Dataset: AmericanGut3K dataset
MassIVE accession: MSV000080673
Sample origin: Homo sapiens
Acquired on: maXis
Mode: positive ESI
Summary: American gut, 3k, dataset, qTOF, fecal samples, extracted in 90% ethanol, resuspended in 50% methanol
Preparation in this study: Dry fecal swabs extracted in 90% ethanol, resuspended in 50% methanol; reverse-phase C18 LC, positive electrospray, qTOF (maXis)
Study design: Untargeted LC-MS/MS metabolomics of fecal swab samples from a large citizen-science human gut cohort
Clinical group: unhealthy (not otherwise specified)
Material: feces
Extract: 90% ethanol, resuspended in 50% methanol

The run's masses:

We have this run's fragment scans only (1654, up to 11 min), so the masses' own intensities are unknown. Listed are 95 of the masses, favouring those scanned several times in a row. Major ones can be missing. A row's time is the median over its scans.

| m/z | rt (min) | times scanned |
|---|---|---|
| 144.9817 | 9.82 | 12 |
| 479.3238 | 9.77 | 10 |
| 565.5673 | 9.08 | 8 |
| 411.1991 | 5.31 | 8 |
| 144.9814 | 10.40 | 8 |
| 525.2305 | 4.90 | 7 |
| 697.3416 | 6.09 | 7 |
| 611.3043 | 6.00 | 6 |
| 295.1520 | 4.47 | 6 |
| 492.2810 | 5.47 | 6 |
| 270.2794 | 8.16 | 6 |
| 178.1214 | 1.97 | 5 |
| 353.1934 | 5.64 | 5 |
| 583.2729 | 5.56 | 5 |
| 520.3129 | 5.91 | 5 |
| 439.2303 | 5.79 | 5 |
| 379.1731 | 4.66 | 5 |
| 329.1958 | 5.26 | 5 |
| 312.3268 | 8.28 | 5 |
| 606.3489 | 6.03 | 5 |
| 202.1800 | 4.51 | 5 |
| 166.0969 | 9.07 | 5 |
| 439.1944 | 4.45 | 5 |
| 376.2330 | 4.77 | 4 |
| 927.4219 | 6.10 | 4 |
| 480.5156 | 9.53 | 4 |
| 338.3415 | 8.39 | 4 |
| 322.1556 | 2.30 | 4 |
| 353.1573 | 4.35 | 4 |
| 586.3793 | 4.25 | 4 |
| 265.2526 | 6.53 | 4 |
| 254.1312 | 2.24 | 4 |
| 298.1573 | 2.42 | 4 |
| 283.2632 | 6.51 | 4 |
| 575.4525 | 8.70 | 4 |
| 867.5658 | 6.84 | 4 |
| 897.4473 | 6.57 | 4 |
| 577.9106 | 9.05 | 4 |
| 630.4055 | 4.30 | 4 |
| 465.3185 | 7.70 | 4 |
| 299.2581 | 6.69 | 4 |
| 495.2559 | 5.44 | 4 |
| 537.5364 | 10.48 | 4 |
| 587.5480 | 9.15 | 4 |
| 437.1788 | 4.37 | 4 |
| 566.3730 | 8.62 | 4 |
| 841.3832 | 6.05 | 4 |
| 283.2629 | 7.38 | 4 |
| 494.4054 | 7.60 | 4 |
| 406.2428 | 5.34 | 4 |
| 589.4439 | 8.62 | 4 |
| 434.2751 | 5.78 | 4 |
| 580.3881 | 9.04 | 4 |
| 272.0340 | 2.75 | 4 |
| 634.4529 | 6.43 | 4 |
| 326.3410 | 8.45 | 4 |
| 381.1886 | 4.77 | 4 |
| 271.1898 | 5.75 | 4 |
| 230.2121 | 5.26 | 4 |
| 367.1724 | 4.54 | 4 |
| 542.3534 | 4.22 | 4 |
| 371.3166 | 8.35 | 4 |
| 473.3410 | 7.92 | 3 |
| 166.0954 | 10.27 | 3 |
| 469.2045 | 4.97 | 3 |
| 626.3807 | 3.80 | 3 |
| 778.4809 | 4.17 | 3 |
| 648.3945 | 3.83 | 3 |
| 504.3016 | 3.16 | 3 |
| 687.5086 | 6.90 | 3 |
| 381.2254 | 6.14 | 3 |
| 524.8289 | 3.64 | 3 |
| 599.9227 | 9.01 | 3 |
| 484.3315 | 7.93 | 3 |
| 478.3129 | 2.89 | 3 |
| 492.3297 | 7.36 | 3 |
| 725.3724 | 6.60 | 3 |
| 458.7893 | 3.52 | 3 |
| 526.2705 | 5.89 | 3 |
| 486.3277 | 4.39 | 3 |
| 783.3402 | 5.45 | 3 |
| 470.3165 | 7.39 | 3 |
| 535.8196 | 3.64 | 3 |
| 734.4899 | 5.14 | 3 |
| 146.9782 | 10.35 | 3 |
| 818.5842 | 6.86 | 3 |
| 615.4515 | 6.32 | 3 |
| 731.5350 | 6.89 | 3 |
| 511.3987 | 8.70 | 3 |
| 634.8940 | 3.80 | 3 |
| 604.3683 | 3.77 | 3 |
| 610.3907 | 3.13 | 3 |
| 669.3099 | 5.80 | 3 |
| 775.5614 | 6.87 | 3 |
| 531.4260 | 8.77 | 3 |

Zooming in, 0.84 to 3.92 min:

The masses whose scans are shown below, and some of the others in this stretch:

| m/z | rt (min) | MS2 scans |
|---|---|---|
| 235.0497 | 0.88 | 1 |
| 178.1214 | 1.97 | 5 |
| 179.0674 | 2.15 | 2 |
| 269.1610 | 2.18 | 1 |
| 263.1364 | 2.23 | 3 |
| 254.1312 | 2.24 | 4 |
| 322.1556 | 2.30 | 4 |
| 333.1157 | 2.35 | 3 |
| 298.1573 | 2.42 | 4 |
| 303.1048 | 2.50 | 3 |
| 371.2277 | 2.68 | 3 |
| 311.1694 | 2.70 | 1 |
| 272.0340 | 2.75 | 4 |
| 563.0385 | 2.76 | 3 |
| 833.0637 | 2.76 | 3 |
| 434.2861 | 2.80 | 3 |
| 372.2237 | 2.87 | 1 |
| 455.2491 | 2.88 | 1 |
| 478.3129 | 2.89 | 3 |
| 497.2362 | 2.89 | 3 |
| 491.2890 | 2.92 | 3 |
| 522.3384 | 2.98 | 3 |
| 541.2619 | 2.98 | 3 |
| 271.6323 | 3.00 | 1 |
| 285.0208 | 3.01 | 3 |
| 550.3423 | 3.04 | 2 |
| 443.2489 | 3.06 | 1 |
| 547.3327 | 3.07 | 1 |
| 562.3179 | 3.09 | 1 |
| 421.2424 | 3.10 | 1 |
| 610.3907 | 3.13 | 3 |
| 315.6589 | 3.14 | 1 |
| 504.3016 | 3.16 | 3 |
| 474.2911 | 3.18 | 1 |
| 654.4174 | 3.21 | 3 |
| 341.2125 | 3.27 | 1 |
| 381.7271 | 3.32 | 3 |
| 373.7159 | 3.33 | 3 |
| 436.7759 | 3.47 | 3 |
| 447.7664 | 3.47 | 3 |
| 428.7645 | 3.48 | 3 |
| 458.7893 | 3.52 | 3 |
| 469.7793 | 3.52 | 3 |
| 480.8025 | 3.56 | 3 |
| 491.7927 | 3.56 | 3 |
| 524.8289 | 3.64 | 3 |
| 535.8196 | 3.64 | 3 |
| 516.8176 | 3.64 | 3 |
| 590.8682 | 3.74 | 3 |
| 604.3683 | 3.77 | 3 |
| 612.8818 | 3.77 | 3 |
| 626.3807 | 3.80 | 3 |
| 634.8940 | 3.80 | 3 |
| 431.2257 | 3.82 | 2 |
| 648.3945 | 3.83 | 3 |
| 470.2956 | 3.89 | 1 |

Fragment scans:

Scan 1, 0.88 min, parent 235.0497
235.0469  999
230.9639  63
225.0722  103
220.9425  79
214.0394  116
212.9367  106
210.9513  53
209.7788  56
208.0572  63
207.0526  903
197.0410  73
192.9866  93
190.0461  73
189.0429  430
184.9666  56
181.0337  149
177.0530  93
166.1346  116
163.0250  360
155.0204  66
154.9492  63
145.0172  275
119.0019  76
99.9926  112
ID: Likely metal adduct ion.

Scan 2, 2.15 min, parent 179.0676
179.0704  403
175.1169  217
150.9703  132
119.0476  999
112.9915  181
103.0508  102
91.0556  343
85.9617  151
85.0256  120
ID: Ion formula probably C8H12NaO3+. This scan alone may not settle the call.

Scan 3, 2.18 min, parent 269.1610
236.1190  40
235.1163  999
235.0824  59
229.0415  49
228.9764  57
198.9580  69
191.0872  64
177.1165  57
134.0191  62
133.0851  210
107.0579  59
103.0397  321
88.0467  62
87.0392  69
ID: Formula candidates: C11H25O7+ 0.08.

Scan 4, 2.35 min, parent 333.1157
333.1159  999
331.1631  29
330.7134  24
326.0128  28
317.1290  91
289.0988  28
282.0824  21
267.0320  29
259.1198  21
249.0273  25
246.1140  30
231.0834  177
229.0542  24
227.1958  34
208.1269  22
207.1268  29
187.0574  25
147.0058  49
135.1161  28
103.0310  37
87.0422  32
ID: Ion formula probably C12H22NaO9+. This scan alone may not settle the call.

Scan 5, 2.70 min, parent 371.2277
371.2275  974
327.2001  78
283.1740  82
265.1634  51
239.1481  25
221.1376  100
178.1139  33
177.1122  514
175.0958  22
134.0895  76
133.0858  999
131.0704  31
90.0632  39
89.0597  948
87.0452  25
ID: Ion formula C16H35O9+; adduct and structure open. Class: Organooxygen compounds.
Annotated peaks:
89.0597 C4H9O2+
221.1376 C10H21O5+
265.1634 C12H25O6+
283.1740 C12H27O7+ (loss of C4H8O2)
327.2001 C14H31O8+ (loss of C2H4O)
371.2275 C16H35O9+ precursor

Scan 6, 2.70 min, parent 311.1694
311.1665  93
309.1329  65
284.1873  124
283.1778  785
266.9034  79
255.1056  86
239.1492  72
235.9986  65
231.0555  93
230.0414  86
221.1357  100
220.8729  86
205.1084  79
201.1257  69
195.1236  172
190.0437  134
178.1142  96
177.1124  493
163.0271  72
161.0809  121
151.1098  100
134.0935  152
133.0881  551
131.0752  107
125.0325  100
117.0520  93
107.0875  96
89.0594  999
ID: Ion formula probably C13H27O8+. This scan alone may not settle the call.

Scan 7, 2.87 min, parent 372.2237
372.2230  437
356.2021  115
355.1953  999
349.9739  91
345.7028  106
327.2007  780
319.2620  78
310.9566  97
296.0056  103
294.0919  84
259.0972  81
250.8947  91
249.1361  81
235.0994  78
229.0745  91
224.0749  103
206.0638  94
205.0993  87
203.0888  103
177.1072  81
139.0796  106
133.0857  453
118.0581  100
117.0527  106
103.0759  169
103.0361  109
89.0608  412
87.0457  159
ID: [M+NH4]+ of C15H30O9; best candidate, uncertain: O=C(O)CCOCCOCCOCCOCCOCCOCCO. This scan alone may not settle the call.
Annotated peaks:
103.0759 C5H11O2+
327.2007 C14H31O8+ (loss of CH3NO)
355.1953 C15H31O9+ (loss of NH3)
372.2230 C15H34NO9+ precursor
Chance of each structure for C15H30O9 [M+NH4]+:
O=C(O)CCOCCOCCOCCOCCOCCOCCO 0.58
not listed 0.42

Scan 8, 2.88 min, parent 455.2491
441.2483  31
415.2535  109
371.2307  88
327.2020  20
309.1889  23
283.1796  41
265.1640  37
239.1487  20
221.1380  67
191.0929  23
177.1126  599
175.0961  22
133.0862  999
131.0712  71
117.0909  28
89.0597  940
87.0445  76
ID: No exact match. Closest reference: decaethylene glycol, OCCOCCOCCOCCOCCOCCOCCOCCOCCOCCO ([M+H]+ 459.2800), shifted by -4.0313 (-H4). Formula C20H38O11, [M+H]+. Most simply four fewer hydrogens (two more double bonds or rings), position undetermined. The link is tentative.
Annotated peaks:
87.0445 C4H7O2+
89.0597 C4H9O2+
117.0909 C6H13O2+
175.0961 C8H15O4+
221.1380 C10H21O5+
239.1487 C10H23O6+
265.1640 C12H25O6+
309.1889 C14H29O7+
327.2020 C14H31O8+

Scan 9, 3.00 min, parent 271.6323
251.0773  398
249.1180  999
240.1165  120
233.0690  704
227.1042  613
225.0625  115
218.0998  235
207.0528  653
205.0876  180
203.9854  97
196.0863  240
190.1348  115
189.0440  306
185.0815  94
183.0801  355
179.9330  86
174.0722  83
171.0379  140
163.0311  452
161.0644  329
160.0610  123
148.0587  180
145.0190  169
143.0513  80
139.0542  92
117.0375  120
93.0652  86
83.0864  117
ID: No annotation.

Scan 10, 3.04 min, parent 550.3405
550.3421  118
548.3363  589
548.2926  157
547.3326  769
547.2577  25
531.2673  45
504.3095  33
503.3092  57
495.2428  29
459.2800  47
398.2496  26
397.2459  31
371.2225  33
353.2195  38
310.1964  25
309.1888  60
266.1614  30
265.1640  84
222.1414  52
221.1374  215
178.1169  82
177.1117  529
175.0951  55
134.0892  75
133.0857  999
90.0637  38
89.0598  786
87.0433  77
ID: Likely formula C23H48O13 ([M+NH4]+, ion C23H52NO13+). Class: Organooxygen compounds.
Annotated peaks:
87.0433 C4H7O2+
89.0598 C4H9O2+
175.0951 C8H15O4+
221.1374 C10H21O5+
265.1640 C12H25O6+
459.2800 C20H43O11+ (loss of C3H9NO2)
Chance of each structure for C23H48O13 [M+NH4]+:
OCCOCCOCCOCCOCCOCCOCCOCCOCCOCCOCCOCO (in silico) 0.06
OCCOCCOCCOCCOCCOCCOCCOCCOCCOCCOCC(O)CO (in silico) 0.05
not listed 0.89

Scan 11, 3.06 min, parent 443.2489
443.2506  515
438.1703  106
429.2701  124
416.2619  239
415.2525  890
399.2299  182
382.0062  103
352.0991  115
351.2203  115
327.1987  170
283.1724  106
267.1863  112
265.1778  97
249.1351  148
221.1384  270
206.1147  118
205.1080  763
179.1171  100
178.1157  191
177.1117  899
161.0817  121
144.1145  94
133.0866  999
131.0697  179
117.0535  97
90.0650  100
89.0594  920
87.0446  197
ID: Likely formula C19H38O11 ([M+H]+, ion C19H39O11+).
Annotated peaks:
87.0446 C4H7O2+
89.0594 C4H9O2+
117.0535 C5H9O3+
131.0697 C6H11O3+
221.1384 C10H21O5+
265.1778 C16H25O3+
327.1987 C14H31O8+
415.2525 C18H39O10+ (loss of CO)
443.2506 C19H39O11+ precursor

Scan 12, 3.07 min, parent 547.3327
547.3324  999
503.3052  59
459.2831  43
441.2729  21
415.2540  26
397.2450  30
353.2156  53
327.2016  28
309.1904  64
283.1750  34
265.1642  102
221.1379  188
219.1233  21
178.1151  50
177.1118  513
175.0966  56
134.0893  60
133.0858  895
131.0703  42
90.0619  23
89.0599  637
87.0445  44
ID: Ion formula C24H51O13+; adduct and structure open. Class: Organooxygen compounds.
Annotated peaks:
87.0445 C4H7O2+
89.0599 C4H9O2+
131.0703 C6H11O3+
175.0966 C8H15O4+
221.1379 C10H21O5+
265.1642 C12H25O6+
309.1904 C14H29O7+
353.2156 C16H33O8+
503.3052 C22H47O12+ (loss of C2H4O)
547.3324 C24H51O13+ precursor

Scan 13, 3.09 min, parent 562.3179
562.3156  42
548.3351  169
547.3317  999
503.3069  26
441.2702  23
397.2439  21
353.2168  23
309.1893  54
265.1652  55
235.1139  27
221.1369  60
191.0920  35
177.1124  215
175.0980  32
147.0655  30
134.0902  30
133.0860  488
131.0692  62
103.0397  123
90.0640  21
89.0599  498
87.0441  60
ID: Fragments with one fitting formula: 103.0397 C4H7O3+, 89.0599 C4H9O2+, 87.0441 C4H7O2+. Commonly read as 89.0599 (polyethylene glycol unit), though other structures fit.

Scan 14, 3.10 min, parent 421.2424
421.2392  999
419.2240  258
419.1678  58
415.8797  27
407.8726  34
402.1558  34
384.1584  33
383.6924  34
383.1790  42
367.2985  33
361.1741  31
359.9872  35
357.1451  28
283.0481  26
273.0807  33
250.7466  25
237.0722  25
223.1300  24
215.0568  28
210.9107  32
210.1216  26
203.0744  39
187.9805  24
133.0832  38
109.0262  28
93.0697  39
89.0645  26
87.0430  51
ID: Fragments with one fitting formula: 93.0697 C7H9+, 87.0430 C4H7O2+.

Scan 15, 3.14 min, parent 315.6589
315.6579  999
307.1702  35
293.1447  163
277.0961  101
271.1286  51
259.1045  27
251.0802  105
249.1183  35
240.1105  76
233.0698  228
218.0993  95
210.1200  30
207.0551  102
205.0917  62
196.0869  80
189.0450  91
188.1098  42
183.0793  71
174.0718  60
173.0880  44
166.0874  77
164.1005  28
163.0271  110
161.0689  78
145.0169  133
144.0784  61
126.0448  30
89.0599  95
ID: Fragments with one fitting formula: 89.0599 C4H9O2+. Commonly read as 89.0599 (polyethylene glycol unit), though other structures fit.

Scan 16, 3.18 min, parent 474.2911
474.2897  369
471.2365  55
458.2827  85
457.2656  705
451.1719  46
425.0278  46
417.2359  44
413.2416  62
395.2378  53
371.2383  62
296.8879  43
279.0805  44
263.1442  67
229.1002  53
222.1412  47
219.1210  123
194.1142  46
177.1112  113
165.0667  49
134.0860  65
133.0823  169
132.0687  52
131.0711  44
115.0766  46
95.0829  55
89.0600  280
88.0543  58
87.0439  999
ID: Likely formula C20H40O11 ([M+NH4]+, ion C20H44NO11+). Class: Organooxygen compounds.
Annotated peaks:
87.0439 C4H7O2+
89.0600 C4H9O2+
219.1210 C10H19O5+
229.1002 C18H13+
457.2656 C20H41O11+ (loss of NH3)
474.2897 C20H44NO11+ precursor
Chance of each structure for C20H40O11 [M+NH4]+:
CC(=O)OCCOCCOCCOCCOCCOCCOCCOCCOCCO (in silico) 0.20
not listed 0.80

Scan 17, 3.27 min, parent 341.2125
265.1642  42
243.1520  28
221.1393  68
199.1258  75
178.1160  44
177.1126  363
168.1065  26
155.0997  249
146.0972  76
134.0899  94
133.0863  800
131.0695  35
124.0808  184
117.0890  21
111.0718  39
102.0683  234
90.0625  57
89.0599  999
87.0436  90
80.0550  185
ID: Fragments with one fitting formula: 89.0599 C4H9O2+, 87.0436 C4H7O2+. Commonly read as 89.0599 (polyethylene glycol unit), though other structures fit.

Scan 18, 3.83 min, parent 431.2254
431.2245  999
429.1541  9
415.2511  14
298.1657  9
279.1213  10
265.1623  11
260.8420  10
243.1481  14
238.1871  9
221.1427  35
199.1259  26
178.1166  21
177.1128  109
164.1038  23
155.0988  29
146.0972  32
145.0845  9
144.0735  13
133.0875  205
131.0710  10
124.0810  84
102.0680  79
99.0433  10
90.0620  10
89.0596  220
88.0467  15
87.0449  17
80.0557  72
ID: Fragments with one fitting formula: 146.0972 C10H12N+, 89.0596 C4H9O2+. Commonly read as 89.0596 (polyethylene glycol unit), though other structures fit.

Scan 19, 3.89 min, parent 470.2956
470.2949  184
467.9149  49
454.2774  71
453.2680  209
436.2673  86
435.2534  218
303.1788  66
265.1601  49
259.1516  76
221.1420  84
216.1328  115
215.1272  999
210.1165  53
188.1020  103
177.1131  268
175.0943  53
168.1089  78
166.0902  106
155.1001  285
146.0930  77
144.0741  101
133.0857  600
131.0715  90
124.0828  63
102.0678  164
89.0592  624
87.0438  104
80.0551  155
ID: Likely formula C21H40O10 ([M+NH4]+, ion C21H44NO10+).
Annotated peaks:
87.0438 C4H7O2+
89.0592 C4H9O2+
215.1272 C11H19O4+
453.2680 C21H41O10+ (loss of NH3)
470.2949 C21H44NO10+ precursor
Chance of each structure for C21H40O10 [M+NH4]+:
O=C(O)CCCCCCCC(=O)OCCOCCOCCOCCOCCOCCO (in silico) 0.17
not listed 0.83

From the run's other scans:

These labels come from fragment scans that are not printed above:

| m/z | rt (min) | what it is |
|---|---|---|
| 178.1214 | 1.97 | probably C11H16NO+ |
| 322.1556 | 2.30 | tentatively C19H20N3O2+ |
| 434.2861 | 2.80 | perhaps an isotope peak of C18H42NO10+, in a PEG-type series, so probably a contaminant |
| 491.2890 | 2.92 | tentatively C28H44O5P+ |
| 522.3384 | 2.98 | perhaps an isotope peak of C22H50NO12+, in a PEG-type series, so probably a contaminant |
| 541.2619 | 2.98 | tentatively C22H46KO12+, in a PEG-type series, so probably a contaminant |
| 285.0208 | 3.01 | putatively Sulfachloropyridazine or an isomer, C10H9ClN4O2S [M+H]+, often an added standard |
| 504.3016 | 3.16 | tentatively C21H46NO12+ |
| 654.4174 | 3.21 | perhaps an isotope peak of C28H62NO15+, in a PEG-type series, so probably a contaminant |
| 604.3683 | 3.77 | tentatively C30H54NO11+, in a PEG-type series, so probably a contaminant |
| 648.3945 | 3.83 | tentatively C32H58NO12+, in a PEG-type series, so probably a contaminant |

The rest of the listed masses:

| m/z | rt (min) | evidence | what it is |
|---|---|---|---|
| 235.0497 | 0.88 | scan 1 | probably a metal adduct ion |
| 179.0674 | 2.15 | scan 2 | tentatively C8H12NaO3+ |
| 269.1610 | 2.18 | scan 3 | unassigned |
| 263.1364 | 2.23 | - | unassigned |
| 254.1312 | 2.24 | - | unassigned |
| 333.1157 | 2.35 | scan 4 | tentatively C12H22NaO9+ |
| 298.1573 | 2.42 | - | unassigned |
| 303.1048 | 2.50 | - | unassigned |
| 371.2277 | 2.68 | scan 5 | C16H35O9+ |
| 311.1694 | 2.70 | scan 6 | tentatively C13H27O8+, in a PEG-type series, so probably a contaminant |
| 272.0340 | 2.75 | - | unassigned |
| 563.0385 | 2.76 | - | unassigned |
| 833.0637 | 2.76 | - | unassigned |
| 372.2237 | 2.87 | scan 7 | tentatively O=C(O)CCOCCOCCOCCOCCOCCOCCO, C15H30O9 [M+NH4]+, usually a lab contaminant |
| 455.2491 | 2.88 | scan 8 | probably C20H38O11 [M+H]+ |
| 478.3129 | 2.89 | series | likely an ethoxylated polymer, in a series with steps of C2H4O |
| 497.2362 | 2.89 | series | likely an ethoxylated polymer, in a series with steps of C2H4O |
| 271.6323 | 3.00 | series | likely an ethoxylated polymer, in a series with steps of C2H4O |
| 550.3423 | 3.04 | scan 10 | probably C23H48O13 [M+NH4]+ |
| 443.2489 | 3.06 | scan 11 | probably C19H38O11 [M+H]+, in a PEG-type series, so probably a contaminant |
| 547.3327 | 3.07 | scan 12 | C24H51O13+ |
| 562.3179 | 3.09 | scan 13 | unassigned |
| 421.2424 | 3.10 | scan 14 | unassigned |
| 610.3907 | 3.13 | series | likely an ethoxylated polymer, in a series with steps of C2H4O |
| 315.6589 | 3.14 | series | likely an ethoxylated polymer, in a series with steps of C2H4O |
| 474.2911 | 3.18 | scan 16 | probably C20H40O11 [M+NH4]+ |
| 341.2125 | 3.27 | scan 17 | unassigned |
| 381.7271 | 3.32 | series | likely an ethoxylated polymer, in a series with steps of C2H4O |
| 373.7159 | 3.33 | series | likely an ethoxylated polymer, in a series with steps of C2H4O |
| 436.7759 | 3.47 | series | likely an ethoxylated polymer, in a series with steps of C2H4O |
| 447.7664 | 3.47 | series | likely an ethoxylated polymer, in a series with steps of C2H4O |
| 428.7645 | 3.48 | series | likely an ethoxylated polymer, in a series with steps of C2H4O |
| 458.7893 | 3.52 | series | likely an ethoxylated polymer, in a series with steps of C2H4O |
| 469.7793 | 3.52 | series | likely an ethoxylated polymer, in a series with steps of C2H4O |
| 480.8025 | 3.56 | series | likely an ethoxylated polymer, in a series with steps of C2H4O |
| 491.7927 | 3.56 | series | likely an ethoxylated polymer, in a series with steps of C2H4O |
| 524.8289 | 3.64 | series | likely an ethoxylated polymer, in a series with steps of C2H4O |
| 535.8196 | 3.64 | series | likely an ethoxylated polymer, in a series with steps of C2H4O |
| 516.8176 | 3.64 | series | likely an ethoxylated polymer, in a series with steps of C2H4O |
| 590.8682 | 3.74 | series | likely an ethoxylated polymer, in a series with steps of C2H4O |
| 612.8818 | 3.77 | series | likely an ethoxylated polymer, in a series with steps of C2H4O |
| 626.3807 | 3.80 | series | likely an ethoxylated polymer, in a series with steps of C2H4O |
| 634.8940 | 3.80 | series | likely an ethoxylated polymer, in a series with steps of C2H4O |
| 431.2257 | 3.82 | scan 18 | unassigned |
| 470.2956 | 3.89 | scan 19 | probably C21H40O10 [M+NH4]+ |